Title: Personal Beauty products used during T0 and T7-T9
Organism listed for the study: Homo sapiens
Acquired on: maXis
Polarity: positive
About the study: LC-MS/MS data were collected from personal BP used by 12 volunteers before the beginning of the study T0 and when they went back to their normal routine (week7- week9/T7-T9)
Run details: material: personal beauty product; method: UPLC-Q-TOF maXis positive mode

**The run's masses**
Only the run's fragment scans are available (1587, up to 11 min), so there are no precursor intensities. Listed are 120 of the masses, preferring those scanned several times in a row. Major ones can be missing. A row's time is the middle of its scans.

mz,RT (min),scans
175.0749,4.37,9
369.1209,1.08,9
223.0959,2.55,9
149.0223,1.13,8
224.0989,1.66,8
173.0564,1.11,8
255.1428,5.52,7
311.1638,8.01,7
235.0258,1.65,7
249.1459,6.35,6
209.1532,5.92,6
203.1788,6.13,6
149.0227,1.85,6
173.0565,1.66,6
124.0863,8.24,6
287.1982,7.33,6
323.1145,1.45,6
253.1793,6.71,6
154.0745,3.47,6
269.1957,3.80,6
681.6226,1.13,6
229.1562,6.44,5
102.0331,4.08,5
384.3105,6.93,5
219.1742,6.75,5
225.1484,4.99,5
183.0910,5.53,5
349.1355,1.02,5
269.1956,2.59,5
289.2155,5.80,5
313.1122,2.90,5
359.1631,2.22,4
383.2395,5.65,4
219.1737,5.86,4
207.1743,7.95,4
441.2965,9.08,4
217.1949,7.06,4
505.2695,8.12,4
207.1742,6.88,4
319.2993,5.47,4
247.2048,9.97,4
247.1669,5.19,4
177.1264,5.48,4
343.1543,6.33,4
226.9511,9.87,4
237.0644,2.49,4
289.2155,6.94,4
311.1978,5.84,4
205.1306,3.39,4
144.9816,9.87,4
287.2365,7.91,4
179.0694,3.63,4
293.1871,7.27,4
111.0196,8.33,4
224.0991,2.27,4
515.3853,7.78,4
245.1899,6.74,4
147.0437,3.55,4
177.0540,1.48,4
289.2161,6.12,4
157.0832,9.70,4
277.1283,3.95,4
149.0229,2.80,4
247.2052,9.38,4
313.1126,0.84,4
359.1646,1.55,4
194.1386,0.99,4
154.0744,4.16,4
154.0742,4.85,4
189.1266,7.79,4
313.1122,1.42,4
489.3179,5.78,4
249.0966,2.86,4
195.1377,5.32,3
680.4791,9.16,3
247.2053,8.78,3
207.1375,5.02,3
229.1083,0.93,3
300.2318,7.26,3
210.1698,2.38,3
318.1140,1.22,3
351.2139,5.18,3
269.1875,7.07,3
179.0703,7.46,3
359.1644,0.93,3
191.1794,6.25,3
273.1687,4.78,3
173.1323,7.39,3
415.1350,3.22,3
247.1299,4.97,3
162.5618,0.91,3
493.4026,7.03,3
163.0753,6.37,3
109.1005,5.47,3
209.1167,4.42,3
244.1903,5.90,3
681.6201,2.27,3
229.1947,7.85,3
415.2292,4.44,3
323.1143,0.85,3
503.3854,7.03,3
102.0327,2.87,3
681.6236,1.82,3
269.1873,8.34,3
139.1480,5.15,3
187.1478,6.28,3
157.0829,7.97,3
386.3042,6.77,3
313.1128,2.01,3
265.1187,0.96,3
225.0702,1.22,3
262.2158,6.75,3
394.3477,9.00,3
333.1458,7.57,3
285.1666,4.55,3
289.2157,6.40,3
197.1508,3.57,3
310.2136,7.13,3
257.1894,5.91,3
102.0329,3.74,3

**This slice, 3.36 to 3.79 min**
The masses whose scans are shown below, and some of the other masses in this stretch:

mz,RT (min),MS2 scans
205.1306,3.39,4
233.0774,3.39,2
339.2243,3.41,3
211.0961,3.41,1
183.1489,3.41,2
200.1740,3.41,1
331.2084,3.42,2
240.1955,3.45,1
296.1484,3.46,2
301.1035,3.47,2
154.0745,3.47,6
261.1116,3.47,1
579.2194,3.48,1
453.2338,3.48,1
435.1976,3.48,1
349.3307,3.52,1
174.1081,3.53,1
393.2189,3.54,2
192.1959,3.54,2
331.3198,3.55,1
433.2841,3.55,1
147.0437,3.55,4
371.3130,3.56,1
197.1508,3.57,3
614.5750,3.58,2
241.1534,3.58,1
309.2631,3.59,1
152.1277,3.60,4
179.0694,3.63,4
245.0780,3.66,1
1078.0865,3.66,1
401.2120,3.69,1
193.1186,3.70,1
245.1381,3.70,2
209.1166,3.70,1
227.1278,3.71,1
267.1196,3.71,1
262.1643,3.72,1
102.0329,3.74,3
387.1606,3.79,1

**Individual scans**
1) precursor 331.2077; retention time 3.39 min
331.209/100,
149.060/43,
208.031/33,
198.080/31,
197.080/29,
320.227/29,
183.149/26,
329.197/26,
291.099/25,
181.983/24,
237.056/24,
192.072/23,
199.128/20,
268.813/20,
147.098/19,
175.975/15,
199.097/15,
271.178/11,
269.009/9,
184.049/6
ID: Tentative composition C15H32NaO6+. This ion alone may not settle the call. Much of the strong signal is not assigned to this ion.

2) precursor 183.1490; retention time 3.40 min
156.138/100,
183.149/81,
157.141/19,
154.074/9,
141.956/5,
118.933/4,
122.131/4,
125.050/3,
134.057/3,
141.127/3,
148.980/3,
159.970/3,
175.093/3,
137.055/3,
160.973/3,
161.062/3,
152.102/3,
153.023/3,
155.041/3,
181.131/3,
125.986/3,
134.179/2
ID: C10H19N2O+; most likely C10H18N2O as [M+H]+. No structure assigned. This scan alone may not settle the call. Estimated probability 0.91.
Peaks:
183.149 C10H19N2O+ (precursor)
156.138 C9H18NO+

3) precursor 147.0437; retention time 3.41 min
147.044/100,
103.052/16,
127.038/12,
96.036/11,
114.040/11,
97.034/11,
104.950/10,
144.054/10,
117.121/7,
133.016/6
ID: Tentative composition C9H7O2+. This scan alone may not settle the call.

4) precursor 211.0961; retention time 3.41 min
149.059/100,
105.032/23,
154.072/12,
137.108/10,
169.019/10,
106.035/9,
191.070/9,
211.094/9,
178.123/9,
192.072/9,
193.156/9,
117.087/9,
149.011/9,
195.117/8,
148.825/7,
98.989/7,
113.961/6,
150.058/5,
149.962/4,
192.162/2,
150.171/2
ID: Tentatively 2-(2-Hydroxyethoxy)ethyl benzoate, O=C(OCCOCCO)c1ccccc1 (C11H14O4, [M+H]+). Estimated probability 0.58.
Candidates for C11H14O4 [M+H]+, with the chance of each:
0.58 2-(2-Hydroxyethoxy)ethyl benzoate, O=C(OCCOCCO)c1ccccc1
0.42 other
Peaks:
211.094 C11H15O4+ (precursor)
149.059 C9H9O2+

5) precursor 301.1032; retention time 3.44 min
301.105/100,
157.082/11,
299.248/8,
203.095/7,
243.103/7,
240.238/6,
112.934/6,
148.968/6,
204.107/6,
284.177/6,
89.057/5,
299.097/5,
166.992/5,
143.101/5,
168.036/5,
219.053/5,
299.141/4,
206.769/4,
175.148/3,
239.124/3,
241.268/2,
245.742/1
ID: Ion formula C15H18NaO5+; adduct and structure open. This ion alone may not settle the call.

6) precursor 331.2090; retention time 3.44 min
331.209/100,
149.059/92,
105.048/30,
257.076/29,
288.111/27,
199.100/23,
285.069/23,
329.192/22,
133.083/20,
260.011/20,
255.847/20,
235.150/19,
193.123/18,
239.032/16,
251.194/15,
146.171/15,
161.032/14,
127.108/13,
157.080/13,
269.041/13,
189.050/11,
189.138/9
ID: Ion formula C15H32NaO6+; adduct and structure open. This ion alone may not settle the call. Much of the strong signal is not assigned to this ion.

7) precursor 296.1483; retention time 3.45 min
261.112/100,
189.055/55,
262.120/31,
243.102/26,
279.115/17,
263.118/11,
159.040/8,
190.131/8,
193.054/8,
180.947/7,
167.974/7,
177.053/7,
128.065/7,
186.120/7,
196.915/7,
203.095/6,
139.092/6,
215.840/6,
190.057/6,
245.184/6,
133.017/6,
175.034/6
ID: [M+NH4]+ of C15H18O5; a weak lead is Meranzin, COc1ccc2ccc(=O)oc2c1CC(O)C(C)(C)O or something close to it. Estimated probability 0.57. Likely class: Coumarins and derivatives.
Candidates for C15H18O5 [M+NH4]+, with the chance of each:
0.43 Meranzin, COc1ccc2ccc(=O)oc2c1CC(O)C(C)(C)O
0.05 8-(2,3-dihydroxypentyl)-7-methoxychromen-2-one, CCC(O)C(O)Cc1c(OC)ccc2ccc(=O)oc12
0.04 Ulopterol, COc1cc2oc(=O)ccc2cc1CC(O)C(C)(C)O
0.48 other
Peaks:
261.112 C15H17O4+
243.102 C15H15O3+

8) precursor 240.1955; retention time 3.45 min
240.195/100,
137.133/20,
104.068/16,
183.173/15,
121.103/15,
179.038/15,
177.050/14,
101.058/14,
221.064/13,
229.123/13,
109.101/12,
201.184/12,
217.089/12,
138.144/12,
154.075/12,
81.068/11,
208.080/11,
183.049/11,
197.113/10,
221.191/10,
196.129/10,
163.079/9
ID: Tentative composition C14H26NO2+.

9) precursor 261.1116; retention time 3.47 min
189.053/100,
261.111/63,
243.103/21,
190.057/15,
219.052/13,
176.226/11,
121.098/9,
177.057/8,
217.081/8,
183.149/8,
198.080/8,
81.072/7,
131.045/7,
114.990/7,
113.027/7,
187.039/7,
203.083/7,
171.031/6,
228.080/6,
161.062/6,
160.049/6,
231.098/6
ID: Appears at about the same time as scan 7, and together they fit one molecule, C15H18O5, as [M+NH4]+ there and [M+H-H2O]+ here. The ion is then C15H17O4+.
Peaks:
261.111 C15H17O4+ (precursor)
243.103 C15H15O3+
189.053 C11H9O3+
187.039 C11H7O3+

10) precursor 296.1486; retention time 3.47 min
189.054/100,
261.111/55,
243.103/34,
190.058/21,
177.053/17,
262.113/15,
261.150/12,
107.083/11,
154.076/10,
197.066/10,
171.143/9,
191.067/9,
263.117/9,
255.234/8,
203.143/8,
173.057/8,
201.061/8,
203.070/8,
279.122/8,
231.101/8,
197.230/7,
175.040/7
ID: Ion formula C15H22NO5+; adduct and structure open. Much of the strong signal is not assigned to this ion.

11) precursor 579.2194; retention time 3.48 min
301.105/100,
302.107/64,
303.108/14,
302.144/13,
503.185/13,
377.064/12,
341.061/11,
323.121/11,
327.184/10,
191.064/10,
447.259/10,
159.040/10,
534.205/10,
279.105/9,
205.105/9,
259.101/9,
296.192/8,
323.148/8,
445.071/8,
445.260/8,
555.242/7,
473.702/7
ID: Appears at about the same time as scan 7, and together they fit one molecule, C15H18O5, as [M+NH4]+ there and [2M+Na]+ here. [2M+Na]+ of C15H18O5; a weak lead is Meranzin, COc1ccc2ccc(=O)oc2c1CC(O)C(C)(C)O or something close to it. This ion alone may not settle the call. Estimated probability 0.53.
Peaks:
503.185 C24H32NaO10+
377.064 C19H14NaO7+
341.061 C16H14NaO7+
259.101 C8H19O9+
205.105 C9H17O5+

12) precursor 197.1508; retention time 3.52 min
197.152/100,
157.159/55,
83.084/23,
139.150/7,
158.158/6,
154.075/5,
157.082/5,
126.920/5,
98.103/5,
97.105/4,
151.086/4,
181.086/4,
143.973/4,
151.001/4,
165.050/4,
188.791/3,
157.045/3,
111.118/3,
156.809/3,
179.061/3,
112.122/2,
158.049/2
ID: Low-mass fragments fit 83.084 C6H11+. Formula: undetermined. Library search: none.

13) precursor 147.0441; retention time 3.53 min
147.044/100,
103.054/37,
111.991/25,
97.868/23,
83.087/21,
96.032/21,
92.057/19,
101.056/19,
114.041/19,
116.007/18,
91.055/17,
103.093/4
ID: Tentative composition C9H7O2+.

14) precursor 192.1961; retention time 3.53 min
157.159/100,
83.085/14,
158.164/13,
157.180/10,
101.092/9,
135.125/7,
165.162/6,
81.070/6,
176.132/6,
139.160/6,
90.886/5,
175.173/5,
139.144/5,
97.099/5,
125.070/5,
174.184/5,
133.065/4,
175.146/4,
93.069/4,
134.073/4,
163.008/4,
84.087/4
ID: Tentative composition C10H26NO2+. Estimated probability 0.51.
Peaks:
174.184 C10H24NO+
157.159 C10H21O+
83.085 C6H11+
81.070 C6H9+

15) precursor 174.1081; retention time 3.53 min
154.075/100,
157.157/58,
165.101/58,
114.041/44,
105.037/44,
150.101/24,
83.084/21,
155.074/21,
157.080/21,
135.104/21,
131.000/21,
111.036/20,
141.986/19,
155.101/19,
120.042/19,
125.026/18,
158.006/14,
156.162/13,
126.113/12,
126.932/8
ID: Neutral losses: NH3 to 157.080. Formula: undetermined. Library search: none.

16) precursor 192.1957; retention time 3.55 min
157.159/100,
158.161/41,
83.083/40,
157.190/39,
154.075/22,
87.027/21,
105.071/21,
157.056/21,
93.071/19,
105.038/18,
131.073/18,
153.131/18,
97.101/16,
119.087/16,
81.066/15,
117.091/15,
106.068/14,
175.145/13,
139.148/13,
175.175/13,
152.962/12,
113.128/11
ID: Neutral losses: H2O + NH3 to 157.159. Formula: undetermined. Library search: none.

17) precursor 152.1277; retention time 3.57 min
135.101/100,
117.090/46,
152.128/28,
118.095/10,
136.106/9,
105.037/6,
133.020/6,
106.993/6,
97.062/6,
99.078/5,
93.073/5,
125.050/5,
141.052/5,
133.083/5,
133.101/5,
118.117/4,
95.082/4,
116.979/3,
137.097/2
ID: Neutral losses: NH3 to 135.101, H2O + NH3 to 117.090. Low-mass fragments fit 135.101 C6H15O3+. Formula: undetermined. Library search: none.

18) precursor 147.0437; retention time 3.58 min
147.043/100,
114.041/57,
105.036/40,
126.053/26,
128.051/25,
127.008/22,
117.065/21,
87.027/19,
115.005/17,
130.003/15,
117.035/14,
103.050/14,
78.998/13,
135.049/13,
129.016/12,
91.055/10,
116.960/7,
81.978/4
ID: Tentative composition C9H7O2+. This scan alone may not settle the call. Much of the strong signal is not assigned to this ion.

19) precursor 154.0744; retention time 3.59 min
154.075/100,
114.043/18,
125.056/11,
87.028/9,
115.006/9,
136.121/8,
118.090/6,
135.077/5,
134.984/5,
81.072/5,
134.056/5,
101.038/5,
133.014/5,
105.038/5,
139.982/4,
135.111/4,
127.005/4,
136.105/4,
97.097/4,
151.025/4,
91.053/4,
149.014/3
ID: Formula: undetermined. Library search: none.

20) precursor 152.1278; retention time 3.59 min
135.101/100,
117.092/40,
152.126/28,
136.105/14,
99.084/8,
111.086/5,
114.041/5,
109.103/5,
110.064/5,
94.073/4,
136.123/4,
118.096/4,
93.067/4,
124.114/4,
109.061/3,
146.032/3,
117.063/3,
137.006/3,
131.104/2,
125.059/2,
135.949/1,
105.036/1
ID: Tentative composition C6H18NO3+. The call may need more than this one scan. Estimated probability 0.53.
Candidates for C6H14O3 [M+NH4]+, with the chance of each:
0.06 1,1'-oxydi-2-propanol, CC(O)COCC(C)O
0.05 2-(2-Ethoxyethoxy)ethanol, CCOCCOCCO
0.89 other
Peaks:
152.126 C6H18NO3+ (precursor)
135.101 C6H15O3+
117.092 C6H13O2+

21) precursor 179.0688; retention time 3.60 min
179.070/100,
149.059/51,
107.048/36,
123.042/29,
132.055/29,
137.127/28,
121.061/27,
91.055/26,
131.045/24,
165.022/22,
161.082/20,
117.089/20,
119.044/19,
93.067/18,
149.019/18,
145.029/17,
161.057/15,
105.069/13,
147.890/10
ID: Ion formula C10H11O3+; adduct and structure open. This scan alone may not settle the call.

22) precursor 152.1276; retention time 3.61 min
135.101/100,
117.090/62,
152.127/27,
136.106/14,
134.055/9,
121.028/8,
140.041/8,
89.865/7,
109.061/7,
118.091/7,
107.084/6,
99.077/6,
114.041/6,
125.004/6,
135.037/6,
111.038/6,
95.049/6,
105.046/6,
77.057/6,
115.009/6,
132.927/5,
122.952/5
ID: Tentative composition C6H18NO3+. The call may need more than this one scan. Estimated probability 0.53.
Candidates for C6H14O3 [M+NH4]+, with the chance of each:
0.08 1,1'-oxydi-2-propanol, CC(O)COCC(C)O
0.06 poly(propylene glycol) macromolecule, CC(O)COC(C)CO
0.03 3-(3-hydroxypropoxy)propan-1-ol, OCCCOCCCO
0.83 other
Peaks:
152.127 C6H18NO3+ (precursor)
135.101 C6H15O3+
117.090 C6H13O2+

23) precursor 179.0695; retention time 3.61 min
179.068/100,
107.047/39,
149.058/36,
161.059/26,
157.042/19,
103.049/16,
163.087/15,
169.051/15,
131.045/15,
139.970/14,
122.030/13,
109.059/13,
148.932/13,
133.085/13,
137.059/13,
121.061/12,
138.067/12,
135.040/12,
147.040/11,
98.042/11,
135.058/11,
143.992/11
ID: Ion formula C10H11O3+; adduct and structure open. This scan alone may not settle the call. Much of the strong signal is not assigned to this ion.

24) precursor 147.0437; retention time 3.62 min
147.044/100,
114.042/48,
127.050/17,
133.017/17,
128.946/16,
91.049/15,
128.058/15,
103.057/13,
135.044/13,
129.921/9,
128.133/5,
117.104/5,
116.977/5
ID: Tentative composition C9H7O2+. This scan alone may not settle the call.

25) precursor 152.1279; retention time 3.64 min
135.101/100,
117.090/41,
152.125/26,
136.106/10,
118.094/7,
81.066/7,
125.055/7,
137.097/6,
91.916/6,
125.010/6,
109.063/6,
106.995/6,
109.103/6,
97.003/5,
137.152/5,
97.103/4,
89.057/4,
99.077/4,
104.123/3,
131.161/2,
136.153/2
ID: C6H18NO3+; most likely C6H14O3 as [M+NH4]+. No structure assigned. This scan alone may not settle the call. Estimated probability 0.75.
Candidates for C6H14O3 [M+NH4]+, with the chance of each:
0.12 1,1'-oxydi-2-propanol, CC(O)COCC(C)O
0.09 poly(propylene glycol) macromolecule, CC(O)COC(C)CO
0.05 3-(3-hydroxypropoxy)propan-1-ol, OCCCOCCCO
0.74 other
Peaks:
135.101 C6H15O3+
117.090 C6H13O2+

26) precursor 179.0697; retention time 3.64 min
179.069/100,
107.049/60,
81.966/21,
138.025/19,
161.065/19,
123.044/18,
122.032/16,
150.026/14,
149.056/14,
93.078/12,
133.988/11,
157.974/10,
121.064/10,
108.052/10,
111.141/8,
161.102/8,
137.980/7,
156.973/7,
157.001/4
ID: Ion formula C10H11O3+; adduct and structure open. This scan alone may not settle the call.

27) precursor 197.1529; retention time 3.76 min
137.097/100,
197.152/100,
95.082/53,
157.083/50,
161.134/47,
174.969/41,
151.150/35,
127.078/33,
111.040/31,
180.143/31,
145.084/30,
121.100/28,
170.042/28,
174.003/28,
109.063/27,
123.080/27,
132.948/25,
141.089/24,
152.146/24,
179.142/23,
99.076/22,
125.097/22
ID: Tentative composition C12H21O2+. Much of the strong signal is not assigned to this ion.

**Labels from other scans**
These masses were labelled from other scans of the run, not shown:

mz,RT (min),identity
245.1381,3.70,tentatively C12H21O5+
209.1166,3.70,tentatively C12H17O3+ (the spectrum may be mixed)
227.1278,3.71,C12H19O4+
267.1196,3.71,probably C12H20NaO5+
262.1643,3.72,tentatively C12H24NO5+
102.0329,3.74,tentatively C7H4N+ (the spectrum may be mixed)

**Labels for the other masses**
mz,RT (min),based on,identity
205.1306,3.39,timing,probably [M+Na]+ of the molecule that gives 183.1489 (C10H18N2O)
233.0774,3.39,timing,"probably [M+Na]+ of the molecule that gives 211.0961 (tentatively 2-(2-Hydroxyethoxy)ethyl benzoate), usually a lab contaminant"
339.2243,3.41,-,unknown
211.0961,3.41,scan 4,"tentatively 2-(2-Hydroxyethoxy)ethyl benzoate, C11H14O4 [M+H]+, usually a lab contaminant"
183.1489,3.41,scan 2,probably C10H18N2O [M+H]+
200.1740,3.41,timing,probably [M+NH4]+ of the molecule that gives 183.1489 (C10H18N2O)
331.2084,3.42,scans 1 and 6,tentatively C15H32NaO6+ (the spectrum may be mixed)
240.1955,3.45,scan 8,tentatively C14H26NO2+
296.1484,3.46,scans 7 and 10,"tentatively Meranzin or an isomer, C15H18O5 [M+NH4]+"
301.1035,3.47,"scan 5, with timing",probably [M+Na]+ of the molecule that gives 296.1484 (tentatively Meranzin or an isomer)
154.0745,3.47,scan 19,unknown
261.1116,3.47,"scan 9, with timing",probably [M+H-H2O]+ of the molecule that gives 296.1484 (tentatively Meranzin or an isomer)
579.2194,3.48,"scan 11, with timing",probably [2M+Na]+ of the molecule that gives 296.1484 (tentatively Meranzin or an isomer)
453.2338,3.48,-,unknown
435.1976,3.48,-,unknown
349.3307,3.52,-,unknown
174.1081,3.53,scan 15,unknown
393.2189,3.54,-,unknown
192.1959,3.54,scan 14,tentatively C10H26NO2+
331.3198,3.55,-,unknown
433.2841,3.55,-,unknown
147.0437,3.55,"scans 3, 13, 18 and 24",tentatively C9H7O2+
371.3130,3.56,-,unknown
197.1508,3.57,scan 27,tentatively C12H21O2+ (the spectrum may be mixed)
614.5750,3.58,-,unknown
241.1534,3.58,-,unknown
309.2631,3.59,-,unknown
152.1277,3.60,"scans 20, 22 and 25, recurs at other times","probably C6H14O3 [M+NH4]+ (perhaps background, or a peak's tail)"
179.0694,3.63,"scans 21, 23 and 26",probably C10H11O3+
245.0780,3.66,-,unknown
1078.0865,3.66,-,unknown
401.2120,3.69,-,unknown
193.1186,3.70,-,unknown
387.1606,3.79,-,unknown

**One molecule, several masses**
- At 3.41 min, 2 masses probably come from one molecule, tentatively 2-(2-Hydroxyethoxy)ethyl benzoate (C11H14O4), usually a lab contaminant: 211.0961 [M+H]+ and 233.0774 [M+Na]+.
- At 3.41 min, 3 masses probably come from one molecule, C10H18N2O: 183.1489 [M+H]+, 205.1306 [M+Na]+ and 200.1740 [M+NH4]+.
- At 3.46 min, 4 masses probably come from one molecule, tentatively Meranzin or an isomer (C15H18O5): 296.1484 [M+NH4]+, 301.1035 [M+Na]+, 261.1116 [M+H-H2O]+ and 579.2194 [2M+Na]+.